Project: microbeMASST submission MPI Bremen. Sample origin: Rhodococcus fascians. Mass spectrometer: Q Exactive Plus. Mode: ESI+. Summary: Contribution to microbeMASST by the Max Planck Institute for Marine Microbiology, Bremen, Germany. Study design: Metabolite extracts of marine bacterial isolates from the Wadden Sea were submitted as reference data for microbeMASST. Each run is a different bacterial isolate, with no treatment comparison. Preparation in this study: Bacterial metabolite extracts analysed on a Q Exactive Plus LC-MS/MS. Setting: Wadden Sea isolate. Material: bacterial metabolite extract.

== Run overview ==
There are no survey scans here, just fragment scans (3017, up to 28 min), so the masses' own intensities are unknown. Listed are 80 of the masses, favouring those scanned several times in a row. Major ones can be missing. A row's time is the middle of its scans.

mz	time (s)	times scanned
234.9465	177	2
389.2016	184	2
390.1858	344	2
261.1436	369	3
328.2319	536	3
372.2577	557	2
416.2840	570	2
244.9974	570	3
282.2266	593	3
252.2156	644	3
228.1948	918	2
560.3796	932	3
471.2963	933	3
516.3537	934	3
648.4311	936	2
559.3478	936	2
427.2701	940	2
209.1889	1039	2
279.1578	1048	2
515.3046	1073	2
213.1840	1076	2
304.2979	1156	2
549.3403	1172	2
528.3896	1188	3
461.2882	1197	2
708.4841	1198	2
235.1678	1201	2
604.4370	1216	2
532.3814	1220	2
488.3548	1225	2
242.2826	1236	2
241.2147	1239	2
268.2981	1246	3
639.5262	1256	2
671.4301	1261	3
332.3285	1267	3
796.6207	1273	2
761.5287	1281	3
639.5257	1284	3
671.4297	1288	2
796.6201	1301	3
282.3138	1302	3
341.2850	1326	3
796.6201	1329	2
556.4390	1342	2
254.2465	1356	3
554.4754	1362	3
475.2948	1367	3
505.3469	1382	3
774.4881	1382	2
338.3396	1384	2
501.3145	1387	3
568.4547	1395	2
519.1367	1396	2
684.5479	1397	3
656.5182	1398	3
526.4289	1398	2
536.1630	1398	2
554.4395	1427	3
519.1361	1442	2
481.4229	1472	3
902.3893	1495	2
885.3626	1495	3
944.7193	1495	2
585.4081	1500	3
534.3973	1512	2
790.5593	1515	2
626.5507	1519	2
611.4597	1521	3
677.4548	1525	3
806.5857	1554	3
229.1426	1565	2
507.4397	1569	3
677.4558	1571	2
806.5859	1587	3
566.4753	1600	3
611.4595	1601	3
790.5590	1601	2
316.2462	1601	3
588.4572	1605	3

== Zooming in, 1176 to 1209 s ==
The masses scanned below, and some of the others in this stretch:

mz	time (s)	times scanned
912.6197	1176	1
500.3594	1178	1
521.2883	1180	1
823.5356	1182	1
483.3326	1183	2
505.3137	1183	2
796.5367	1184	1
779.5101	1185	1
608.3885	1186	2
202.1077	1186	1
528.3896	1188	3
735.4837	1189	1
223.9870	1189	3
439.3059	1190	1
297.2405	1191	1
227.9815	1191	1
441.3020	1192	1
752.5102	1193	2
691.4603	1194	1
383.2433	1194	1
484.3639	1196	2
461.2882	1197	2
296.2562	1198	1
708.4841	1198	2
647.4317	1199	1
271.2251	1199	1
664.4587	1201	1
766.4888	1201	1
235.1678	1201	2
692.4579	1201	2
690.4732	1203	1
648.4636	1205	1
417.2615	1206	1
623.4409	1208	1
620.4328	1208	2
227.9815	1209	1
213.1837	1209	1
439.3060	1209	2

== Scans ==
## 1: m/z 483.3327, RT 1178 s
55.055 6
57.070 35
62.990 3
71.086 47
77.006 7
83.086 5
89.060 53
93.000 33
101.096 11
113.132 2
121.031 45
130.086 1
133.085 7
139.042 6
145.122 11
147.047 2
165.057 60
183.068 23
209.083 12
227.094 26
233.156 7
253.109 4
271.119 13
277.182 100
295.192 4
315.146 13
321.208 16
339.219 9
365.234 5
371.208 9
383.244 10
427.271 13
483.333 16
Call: Ion formula C24H51O7S+; adduct and structure open. Another ion of the same compound would help confirm this. Estimated probability 0.92.
Peaks:
- m/z 55.055 C4H7+
- m/z 57.070 C4H9+
- m/z 71.086 C5H11+
- m/z 77.006 C2H5OS+
- m/z 83.086 C6H11+
- m/z 93.000 C2H5O2S+
- m/z 101.096 C6H13O+
- m/z 121.031 C4H9O2S+
- m/z 139.042 C4H11O3S+
- m/z 145.122 C8H17O2+
- m/z 165.057 C6H13O3S+
- m/z 183.068 C6H15O4S+
- m/z 209.083 C8H17O4S+
- m/z 227.094 C8H19O5S+
- m/z 233.156 C12H25O2S+
- m/z 271.119 C10H23O6S+
- m/z 277.182 C14H29O3S+
- m/z 315.146 C12H27O7S+ (loss of C12H24)
- m/z 321.208 C16H33O4S+ (loss of C8H18O3)
- m/z 339.219 C16H35O5S+ (loss of C8H16O2)
- m/z 365.234 C18H37O5S+ (loss of C6H14O2)
- m/z 371.208 C16H35O7S+ (loss of C8H16)
- m/z 427.271 C20H43O7S+ (loss of C4H8)
- m/z 483.333 precursor

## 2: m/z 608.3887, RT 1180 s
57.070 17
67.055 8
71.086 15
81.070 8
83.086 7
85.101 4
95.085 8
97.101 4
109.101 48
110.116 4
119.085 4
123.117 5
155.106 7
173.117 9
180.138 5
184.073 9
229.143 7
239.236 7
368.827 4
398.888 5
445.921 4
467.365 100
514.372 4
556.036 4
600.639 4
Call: Ion formula C30H59NO9P+; adduct and structure open. Estimated probability 0.99.
Peaks:
- m/z 57.070 C4H9+
- m/z 67.055 C5H7+
- m/z 71.086 C5H11+
- m/z 81.070 C6H9+
- m/z 83.086 C6H11+
- m/z 85.101 C6H13+
- m/z 95.085 C7H11+
- m/z 97.101 C7H13+
- m/z 109.101 C8H13+
- m/z 155.106 C9H15O2+
- m/z 173.117 C9H17O3+
- m/z 180.138 C11H18NO+
- m/z 184.073 C5H15NO4P+
- m/z 229.143 C12H21O4+
- m/z 239.236 C16H31O+
- m/z 467.365 C28H52O3P+ (loss of C2H7NO6)

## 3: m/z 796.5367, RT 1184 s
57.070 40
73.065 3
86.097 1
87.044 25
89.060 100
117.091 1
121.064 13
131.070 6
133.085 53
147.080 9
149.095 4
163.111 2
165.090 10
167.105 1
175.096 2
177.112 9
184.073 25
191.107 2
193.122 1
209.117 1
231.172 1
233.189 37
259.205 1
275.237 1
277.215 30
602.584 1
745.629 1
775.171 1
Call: Likely formula C40H74O14 ([M+NH4]+, ion C40H78NO14+). Estimated probability 0.97.
Peaks:
- m/z 57.070 C4H9+
- m/z 87.044 C4H7O2+
- m/z 89.060 C4H9O2+
- m/z 121.064 C8H9O+
- m/z 131.070 C6H11O3+
- m/z 133.085 C6H13O3+
- m/z 147.080 C10H11O+
- m/z 149.095 C10H13O+
- m/z 165.090 C10H13O2+
- m/z 177.112 C8H17O4+
- m/z 233.189 C16H25O+
- m/z 277.215 C18H29O2+
Candidates for C40H74O14 [M+NH4]+, with the chance of each:
- Triton X-100.13, CC(C)(C)CC(C)(C)c1ccc(OCCOCCOCCOCCOCCOCCOCCOCCOCCOCCOCCOCCOCCO)cc1 0.48
- CCCCCCCCc1ccc(OCCOCCOCCOCCOCCOCCOCCOCCOCCOCCOCCOCCOCCO)cc1 0.15
- none of these 0.37

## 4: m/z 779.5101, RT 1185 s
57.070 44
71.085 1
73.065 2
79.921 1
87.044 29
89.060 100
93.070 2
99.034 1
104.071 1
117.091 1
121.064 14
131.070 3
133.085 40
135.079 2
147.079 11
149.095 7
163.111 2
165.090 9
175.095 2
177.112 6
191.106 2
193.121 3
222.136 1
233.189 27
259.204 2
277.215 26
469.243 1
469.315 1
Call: Comes out with scan 3, and together they fit one molecule, C40H74O14, as [M+NH4]+ there and [M+H]+ here. Tentatively Triton X-100.13, CC(C)(C)CC(C)(C)c1ccc(OCCOCCOCCOCCOCCOCCOCCOCCOCCOCCOCCOCCOCCO)cc1 (C40H74O14, [M+H]+). Estimated probability 0.54.
Peaks:
- m/z 57.070 C4H9+
- m/z 87.044 C4H7O2+
- m/z 89.060 C4H9O2+
- m/z 121.064 C8H9O+
- m/z 133.085 C6H13O3+
- m/z 147.079 C10H11O+
- m/z 149.095 C10H13O+
- m/z 165.090 C10H13O2+
- m/z 177.112 C8H17O4+
- m/z 233.189 C16H25O+
- m/z 277.215 C18H29O2+
Candidates for C40H74O14 [M+H]+, with the chance of each:
- Triton X-100.13, CC(C)(C)CC(C)(C)c1ccc(OCCOCCOCCOCCOCCOCCOCCOCCOCCOCCOCCOCCOCCO)cc1 0.54
- CCCCCCCCc1ccc(OCCOCCOCCOCCOCCOCCOCCOCCOCCOCCOCCOCCOCCO)cc1 0.05
- none of these 0.41

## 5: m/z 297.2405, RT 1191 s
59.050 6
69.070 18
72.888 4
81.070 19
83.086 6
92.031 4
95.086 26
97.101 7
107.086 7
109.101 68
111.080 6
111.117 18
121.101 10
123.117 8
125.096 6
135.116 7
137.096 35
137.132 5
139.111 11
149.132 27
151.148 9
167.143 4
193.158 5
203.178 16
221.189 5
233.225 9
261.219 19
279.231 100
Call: Ion formula C18H33O3+; adduct and structure open. Estimated probability 1.00.
Peaks:
- m/z 59.050 C3H7O+
- m/z 69.070 C5H9+
- m/z 81.070 C6H9+
- m/z 83.086 C6H11+
- m/z 95.086 C7H11+
- m/z 97.101 C7H13+
- m/z 107.086 C8H11+ (loss of C10H22O3)
- m/z 109.101 C8H13+ (loss of C10H20O3)
- m/z 111.080 C7H11O+ (loss of C11H22O2)
- m/z 111.117 C8H15+ (loss of C10H18O3)
- m/z 121.101 C9H13+ (loss of C9H20O3)
- m/z 125.096 C8H13O+ (loss of C10H20O2)
- m/z 135.116 C10H15+ (loss of C8H18O3)
- m/z 137.096 C9H13O+ (loss of C9H20O2)
- m/z 137.132 C10H17+ (loss of C8H16O3)
- m/z 139.111 C9H15O+ (loss of C9H18O2)
- m/z 149.132 C11H17+ (loss of C7H16O3)
- m/z 151.148 C11H19+ (loss of C7H14O3)
- m/z 167.143 C11H19O+ (loss of C7H14O2)
- m/z 193.158 C13H21O+ (loss of C5H12O2)
- m/z 233.225 C17H29+ (loss of CH2O2 + H2O)
- m/z 279.231 C18H31O2+ (loss of H2O)

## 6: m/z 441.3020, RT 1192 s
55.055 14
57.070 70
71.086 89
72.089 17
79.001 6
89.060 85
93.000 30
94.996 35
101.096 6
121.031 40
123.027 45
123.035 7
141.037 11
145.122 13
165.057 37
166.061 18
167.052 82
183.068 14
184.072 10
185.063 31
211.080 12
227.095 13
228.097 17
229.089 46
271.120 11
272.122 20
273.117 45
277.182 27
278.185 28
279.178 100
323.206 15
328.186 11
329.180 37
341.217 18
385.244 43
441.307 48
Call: Fragments with one fitting formula: 101.096 C6H13O+, 89.060 C4H9O2+, 71.086 C5H11+, 57.070 C4H9+, 55.055 C4H7+. Commonly read as 89.060 (polyethylene glycol unit), though other structures fit.

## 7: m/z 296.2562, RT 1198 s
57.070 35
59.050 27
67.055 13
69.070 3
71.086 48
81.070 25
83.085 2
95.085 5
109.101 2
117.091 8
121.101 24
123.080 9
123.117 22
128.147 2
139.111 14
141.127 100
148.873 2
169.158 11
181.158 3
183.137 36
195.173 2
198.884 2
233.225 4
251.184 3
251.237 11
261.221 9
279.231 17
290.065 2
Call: Ion formula C18H34NO2+; adduct and structure open. Estimated probability 1.00.
Peaks:
- m/z 57.070 C4H9+
- m/z 59.050 C3H7O+
- m/z 67.055 C5H7+
- m/z 71.086 C5H11+
- m/z 81.070 C6H9+
- m/z 95.085 C7H11+
- m/z 117.091 C6H13O2+ (loss of C12H21N)
- m/z 121.101 C9H13+ (loss of C9H21NO2)
- m/z 123.080 C8H11O+ (loss of C10H23NO)
- m/z 139.111 C9H15O+ (loss of C9H19NO)
- m/z 141.127 C9H17O+ (loss of C9H17NO)
- m/z 169.158 C11H21O+ (loss of C7H13NO)
- m/z 183.137 C11H19O2+ (loss of C7H15N)
- m/z 251.237 C17H31O+ (loss of CH3NO)
- m/z 261.221 C18H29O+ (loss of H2O + NH3)
- m/z 279.231 C18H31O2+ (loss of NH3)

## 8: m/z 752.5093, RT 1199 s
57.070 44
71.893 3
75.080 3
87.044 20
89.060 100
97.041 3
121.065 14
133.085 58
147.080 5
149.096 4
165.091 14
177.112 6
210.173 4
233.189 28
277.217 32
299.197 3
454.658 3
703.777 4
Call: [M+NH4]+ of C38H70O13, probably CC(C)(C)CC(C)(C)c1ccc(OCCOCCOCCOCCOCCOCCOCCOCCOCCOCCOCCOCCO)cc1. Estimated probability 0.75.
Peaks:
- m/z 57.070 C4H9+ (piece *C(C)(C)C)
- m/z 87.044 C4H7O2+
- m/z 89.060 C4H9O2+ (piece *CCOCCO)
- m/z 121.065 C8H9O+
- m/z 133.085 C6H13O3+ (piece *CCOCCOCCO)
- m/z 147.080 C10H11O+
- m/z 165.091 C10H13O2+
- m/z 177.112 C8H17O4+ (piece *CCOCCOCCOCCO)
- m/z 233.189 C16H25O+ (piece *CCOc1ccc(C(C)(C)CC(C)(C)C)cc1)
- m/z 277.217 C18H29O2+ (piece *CCOCCOc1ccc(C(C)(C)CC(C)(C)C)cc1)
Candidates for C38H70O13 [M+NH4]+, with the chance of each:
- CC(C)(C)CC(C)(C)c1ccc(OCCOCCOCCOCCOCCOCCOCCOCCOCCOCCOCCOCCO)cc1 0.75
- CCCCCCCCc1ccc(OCCOCCOCCOCCOCCOCCOCCOCCOCCOCCOCCOCCO)cc1 0.04
- none of these 0.21

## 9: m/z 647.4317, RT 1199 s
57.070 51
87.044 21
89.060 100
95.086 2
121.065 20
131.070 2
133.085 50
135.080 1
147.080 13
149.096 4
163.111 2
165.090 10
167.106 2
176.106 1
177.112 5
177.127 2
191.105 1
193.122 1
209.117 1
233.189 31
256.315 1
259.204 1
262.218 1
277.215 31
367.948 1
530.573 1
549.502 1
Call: Ion formula C34H63O11+; adduct and structure open. Estimated probability 0.93.
Peaks:
- m/z 57.070 C4H9+
- m/z 87.044 C4H7O2+
- m/z 89.060 C4H9O2+
- m/z 121.065 C8H9O+
- m/z 133.085 C6H13O3+
- m/z 147.080 C10H11O+
- m/z 149.096 C10H13O+
- m/z 165.090 C10H13O2+
- m/z 177.112 C8H17O4+
- m/z 233.189 C16H25O+
- m/z 277.215 C18H29O2+

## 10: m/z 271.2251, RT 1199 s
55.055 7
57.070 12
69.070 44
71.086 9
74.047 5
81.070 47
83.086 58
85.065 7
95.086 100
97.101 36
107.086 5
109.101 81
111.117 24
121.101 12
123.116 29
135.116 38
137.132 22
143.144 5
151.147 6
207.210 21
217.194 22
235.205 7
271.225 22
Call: Level 3: related to the [M+H]+ ion of 8-hydroxy-8-(3-octyloxiran-2-yl)octanoic acid, CCCCCCCCC1OC1C(O)CCCCCCC(=O)O, with -C2H4O (-44.0262 Da). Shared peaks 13, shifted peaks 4. Ion C16H31O3+, neutral C16H30O3. The formula is firmer than the structure.
Peaks:
- m/z 55.055 C4H7+
- m/z 57.070 C4H9+
- m/z 69.070 C5H9+
- m/z 71.086 C5H11+
- m/z 81.070 C6H9+ (loss of C10H22O3)
- m/z 83.086 C6H11+ (loss of C10H20O3)
- m/z 95.086 C7H11+ (loss of C9H20O3)
- m/z 97.101 C7H13+ (loss of C9H18O3)
- m/z 107.086 C8H11+
- m/z 109.101 C8H13+ (loss of C8H18O3)
- m/z 111.117 C8H15+ (loss of C8H16O3)
- m/z 121.101 C9H13+
- m/z 135.116 C10H15+
- m/z 137.132 C10H17+ (loss of C6H14O3)
- m/z 235.205 C16H27O+ (loss of 2 H2O)
- m/z 271.225 precursor

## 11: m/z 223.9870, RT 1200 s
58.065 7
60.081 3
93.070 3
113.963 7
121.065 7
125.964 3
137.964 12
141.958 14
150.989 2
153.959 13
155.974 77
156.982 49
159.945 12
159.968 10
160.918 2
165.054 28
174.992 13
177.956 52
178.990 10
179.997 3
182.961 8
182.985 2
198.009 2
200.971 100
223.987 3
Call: Reads as inorganic or metal-containing ion. Estimated probability 0.80.

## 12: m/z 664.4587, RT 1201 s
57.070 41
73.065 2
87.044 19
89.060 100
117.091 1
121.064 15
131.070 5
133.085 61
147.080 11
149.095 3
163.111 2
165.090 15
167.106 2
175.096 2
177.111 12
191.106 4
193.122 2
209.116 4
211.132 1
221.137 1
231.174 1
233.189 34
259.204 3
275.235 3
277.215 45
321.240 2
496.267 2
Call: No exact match. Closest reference: Nonoxynol-9, CCCCCCCCCc1ccc(OCCOCCOCCOCCOCCOCCOCCOCCOCCO)cc1 ([M+NH4]+ 634.4525), shifted by +30.0106 (+CH2O). 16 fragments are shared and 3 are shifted. So [M+NH4]+ of C34H62O11. Treat the relationship as a lead only.
Peaks:
- m/z 57.070 C4H9+
- m/z 87.044 C4H7O2+
- m/z 89.060 C4H9O2+
- m/z 121.064 C8H9O+
- m/z 131.070 C6H11O3+
- m/z 133.085 C6H13O3+
- m/z 147.080 C10H11O+
- m/z 149.095 C10H13O+
- m/z 163.111 C11H15O+
- m/z 165.090 C10H13O2+
- m/z 175.096 C8H15O4+
- m/z 177.111 C8H17O4+
- m/z 191.106 C12H15O2+
- m/z 193.122 C12H17O2+
- m/z 209.116 C12H17O3+
- m/z 211.132 C12H19O3+
- m/z 221.137 C10H21O5+
- m/z 277.215 C18H29O2+

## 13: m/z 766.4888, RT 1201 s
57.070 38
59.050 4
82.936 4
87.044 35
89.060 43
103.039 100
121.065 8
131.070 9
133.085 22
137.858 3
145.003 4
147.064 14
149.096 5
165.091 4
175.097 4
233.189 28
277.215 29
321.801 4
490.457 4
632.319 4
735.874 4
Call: Likely formula C38H68O14 ([M+NH4]+, ion C38H72NO14+). Estimated probability 0.98. Likely class: Benzene and substituted derivatives.
Peaks:
- m/z 57.070 C4H9+
- m/z 87.044 C4H7O2+
- m/z 89.060 C4H9O2+
- m/z 103.039 C4H7O3+
- m/z 121.065 C8H9O+
- m/z 131.070 C6H11O3+
- m/z 133.085 C6H13O3+
- m/z 147.064 C6H11O4+
- m/z 149.096 C10H13O+
- m/z 165.091 C10H13O2+
- m/z 233.189 C16H25O+
- m/z 277.215 C18H29O2+
Candidates for C38H68O14 [M+NH4]+, with the chance of each:
- CCCCCCCCc1ccc(OCCOCCOCCOCCOCCOCCOCCOCCOCCOCCOCCOCC(=O)O)cc1 0.16
- CC(C)(C)CC(C)(C)c1ccc(OCCOCCOCCOCCOCCOCCOCCOCCOCCOCCOCCOCC(=O)O)cc1 (in silico) 0.16
- none of these 0.68

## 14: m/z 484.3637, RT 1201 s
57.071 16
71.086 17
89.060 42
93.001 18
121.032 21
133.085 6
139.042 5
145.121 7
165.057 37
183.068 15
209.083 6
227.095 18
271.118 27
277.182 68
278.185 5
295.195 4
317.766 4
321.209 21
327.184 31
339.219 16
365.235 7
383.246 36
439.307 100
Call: Neutral losses: C2H7N to 439.307. Fragments with one fitting formula: 89.060 C4H9O2+, 71.086 C5H11+. Commonly read as 89.060 (polyethylene glycol unit), though other structures fit.

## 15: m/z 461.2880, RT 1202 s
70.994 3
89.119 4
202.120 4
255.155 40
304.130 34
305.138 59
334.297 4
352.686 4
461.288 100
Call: Best ion formula, uncertain: C22H46NaO6S+. Estimated probability 0.58.
Peaks:
- m/z 70.994 C3H3S+
- m/z 305.138 C12H26NaO5S+ (loss of C10H20O)
- m/z 461.288 precursor

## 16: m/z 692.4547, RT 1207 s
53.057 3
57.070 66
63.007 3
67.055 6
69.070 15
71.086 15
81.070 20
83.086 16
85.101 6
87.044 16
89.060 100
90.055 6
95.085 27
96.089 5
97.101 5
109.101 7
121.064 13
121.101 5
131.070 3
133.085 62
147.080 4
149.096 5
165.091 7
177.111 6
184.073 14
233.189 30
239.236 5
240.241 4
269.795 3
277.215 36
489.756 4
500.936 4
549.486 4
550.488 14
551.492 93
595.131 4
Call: Candidate ion formulas, none certain: C35H66NO12+, score 0.59. Under C35H66NO12+: assigned ions: 277.215 C18H29O2+, 239.236 C16H31O+, 233.189 C16H25O+, 177.111 C8H17O4+, 165.091 C10H13O2+, 149.096 C10H13O+, 147.080 C10H11O+, 133.085 C6H13O3+, 121.101 C9H13+, 121.064 C8H9O+, 109.101 C8H13+, 97.101 C7H13+, 95.085 C7H11+, 89.060 C4H9O2+, 87.044 C4H7O2+, 85.101 C6H13+, 83.086 C6H11+, 81.070 C6H9+, 71.086 C5H11+, 69.070 C5H9+, 67.055 C5H7+, 57.070 C4H9+.

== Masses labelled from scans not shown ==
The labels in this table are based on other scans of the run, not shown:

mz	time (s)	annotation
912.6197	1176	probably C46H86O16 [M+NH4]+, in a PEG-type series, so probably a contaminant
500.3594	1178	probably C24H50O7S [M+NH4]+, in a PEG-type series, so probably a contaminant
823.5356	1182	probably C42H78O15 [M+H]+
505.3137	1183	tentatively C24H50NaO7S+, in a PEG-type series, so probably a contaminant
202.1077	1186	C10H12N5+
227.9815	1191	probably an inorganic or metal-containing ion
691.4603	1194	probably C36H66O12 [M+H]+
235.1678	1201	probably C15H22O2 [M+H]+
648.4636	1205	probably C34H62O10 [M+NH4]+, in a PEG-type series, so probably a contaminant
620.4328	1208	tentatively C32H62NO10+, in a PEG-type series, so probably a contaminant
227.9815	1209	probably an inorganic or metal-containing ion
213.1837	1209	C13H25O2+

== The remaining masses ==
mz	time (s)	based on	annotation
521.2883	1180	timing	probably [M+K]+ of the molecule that gives 500.3594 (C24H50O7S), in a PEG-type series, so probably a contaminant
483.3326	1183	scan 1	probably C24H51O7S+, in a PEG-type series, so probably a contaminant
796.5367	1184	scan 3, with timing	probably [M+NH4]+ of the molecule that gives 779.5101 (tentatively Triton X-100.13), usually a lab contaminant
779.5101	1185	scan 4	tentatively Triton X-100.13, C40H74O14 [M+H]+, usually a lab contaminant
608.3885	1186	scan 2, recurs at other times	C30H59NO9P+ (perhaps background, or a peak's tail)
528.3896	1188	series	likely a PEG-type polymer or detergent, one of a series 44.026 Da apart in neutral mass
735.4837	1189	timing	probably [M+H]+ of the molecule that gives 752.5102 (C38H70O13), usually a lab contaminant
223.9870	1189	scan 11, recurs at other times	probably an inorganic or metal-containing ion (perhaps background, or a peak's tail)
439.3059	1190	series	likely a PEG-type polymer or detergent, one of a series 44.026 Da apart in neutral mass
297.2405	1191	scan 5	C18H33O3+
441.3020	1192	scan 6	unlabelled
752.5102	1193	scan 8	likely CC(C)(C)CC(C)(C)c1ccc(OCCOCCOCCOCCOCCOCCOCCOCCOCCOCCOCCOCCO)cc1, C38H70O13 [M+NH4]+, usually a lab contaminant
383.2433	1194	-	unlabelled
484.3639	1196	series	likely a PEG-type polymer or detergent, one of a series 44.026 Da apart in neutral mass
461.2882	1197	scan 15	tentatively C22H46NaO6S+, in a PEG-type series, so probably a contaminant
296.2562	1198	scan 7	C18H34NO2+
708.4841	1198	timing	probably [M+NH4]+ of the molecule that gives 691.4603 (C36H66O12)
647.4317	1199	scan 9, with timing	probably [M+H]+ of the molecule that gives 664.4587 (C34H62O11), in a PEG-type series, so probably a contaminant
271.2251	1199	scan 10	probably C16H30O3 [M+H]+
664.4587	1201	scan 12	probably C34H62O11 [M+NH4]+, in a PEG-type series, so probably a contaminant
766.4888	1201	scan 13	probably C38H68O14 [M+NH4]+
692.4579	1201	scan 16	unlabelled
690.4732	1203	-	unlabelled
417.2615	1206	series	likely a PEG-type polymer or detergent, one of a series 44.026 Da apart in neutral mass
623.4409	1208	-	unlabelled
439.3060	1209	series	likely a PEG-type polymer or detergent, one of a series 44.026 Da apart in neutral mass

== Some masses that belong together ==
- At 1178 s, 2 masses probably come from one molecule, C24H50O7S, in a PEG-type series, so probably a contaminant: 500.3594 [M+NH4]+ and 521.2883 [M+K]+.
- At 1185 s, 2 masses probably come from one molecule, tentatively Triton X-100.13 (C40H74O14), usually a lab contaminant: 779.5101 [M+H]+ and 796.5367 [M+NH4]+.
- At 1193 s, 2 masses probably come from one molecule, likely CC(C)(C)CC(C)(C)c1ccc(OCCOCCOCCOCCOCCOCCOCCOCCOCCOCCOCCOCCO)cc1 (C38H70O13), usually a lab contaminant: 752.5102 [M+NH4]+ and 735.4837 [M+H]+.
- At 1194 s, 2 masses probably come from one molecule, C36H66O12: 691.4603 [M+H]+ and 708.4841 [M+NH4]+.
- At 1201 s, 2 masses probably come from one molecule, C34H62O11, in a PEG-type series, so probably a contaminant: 664.4587 [M+NH4]+ and 647.4317 [M+H]+.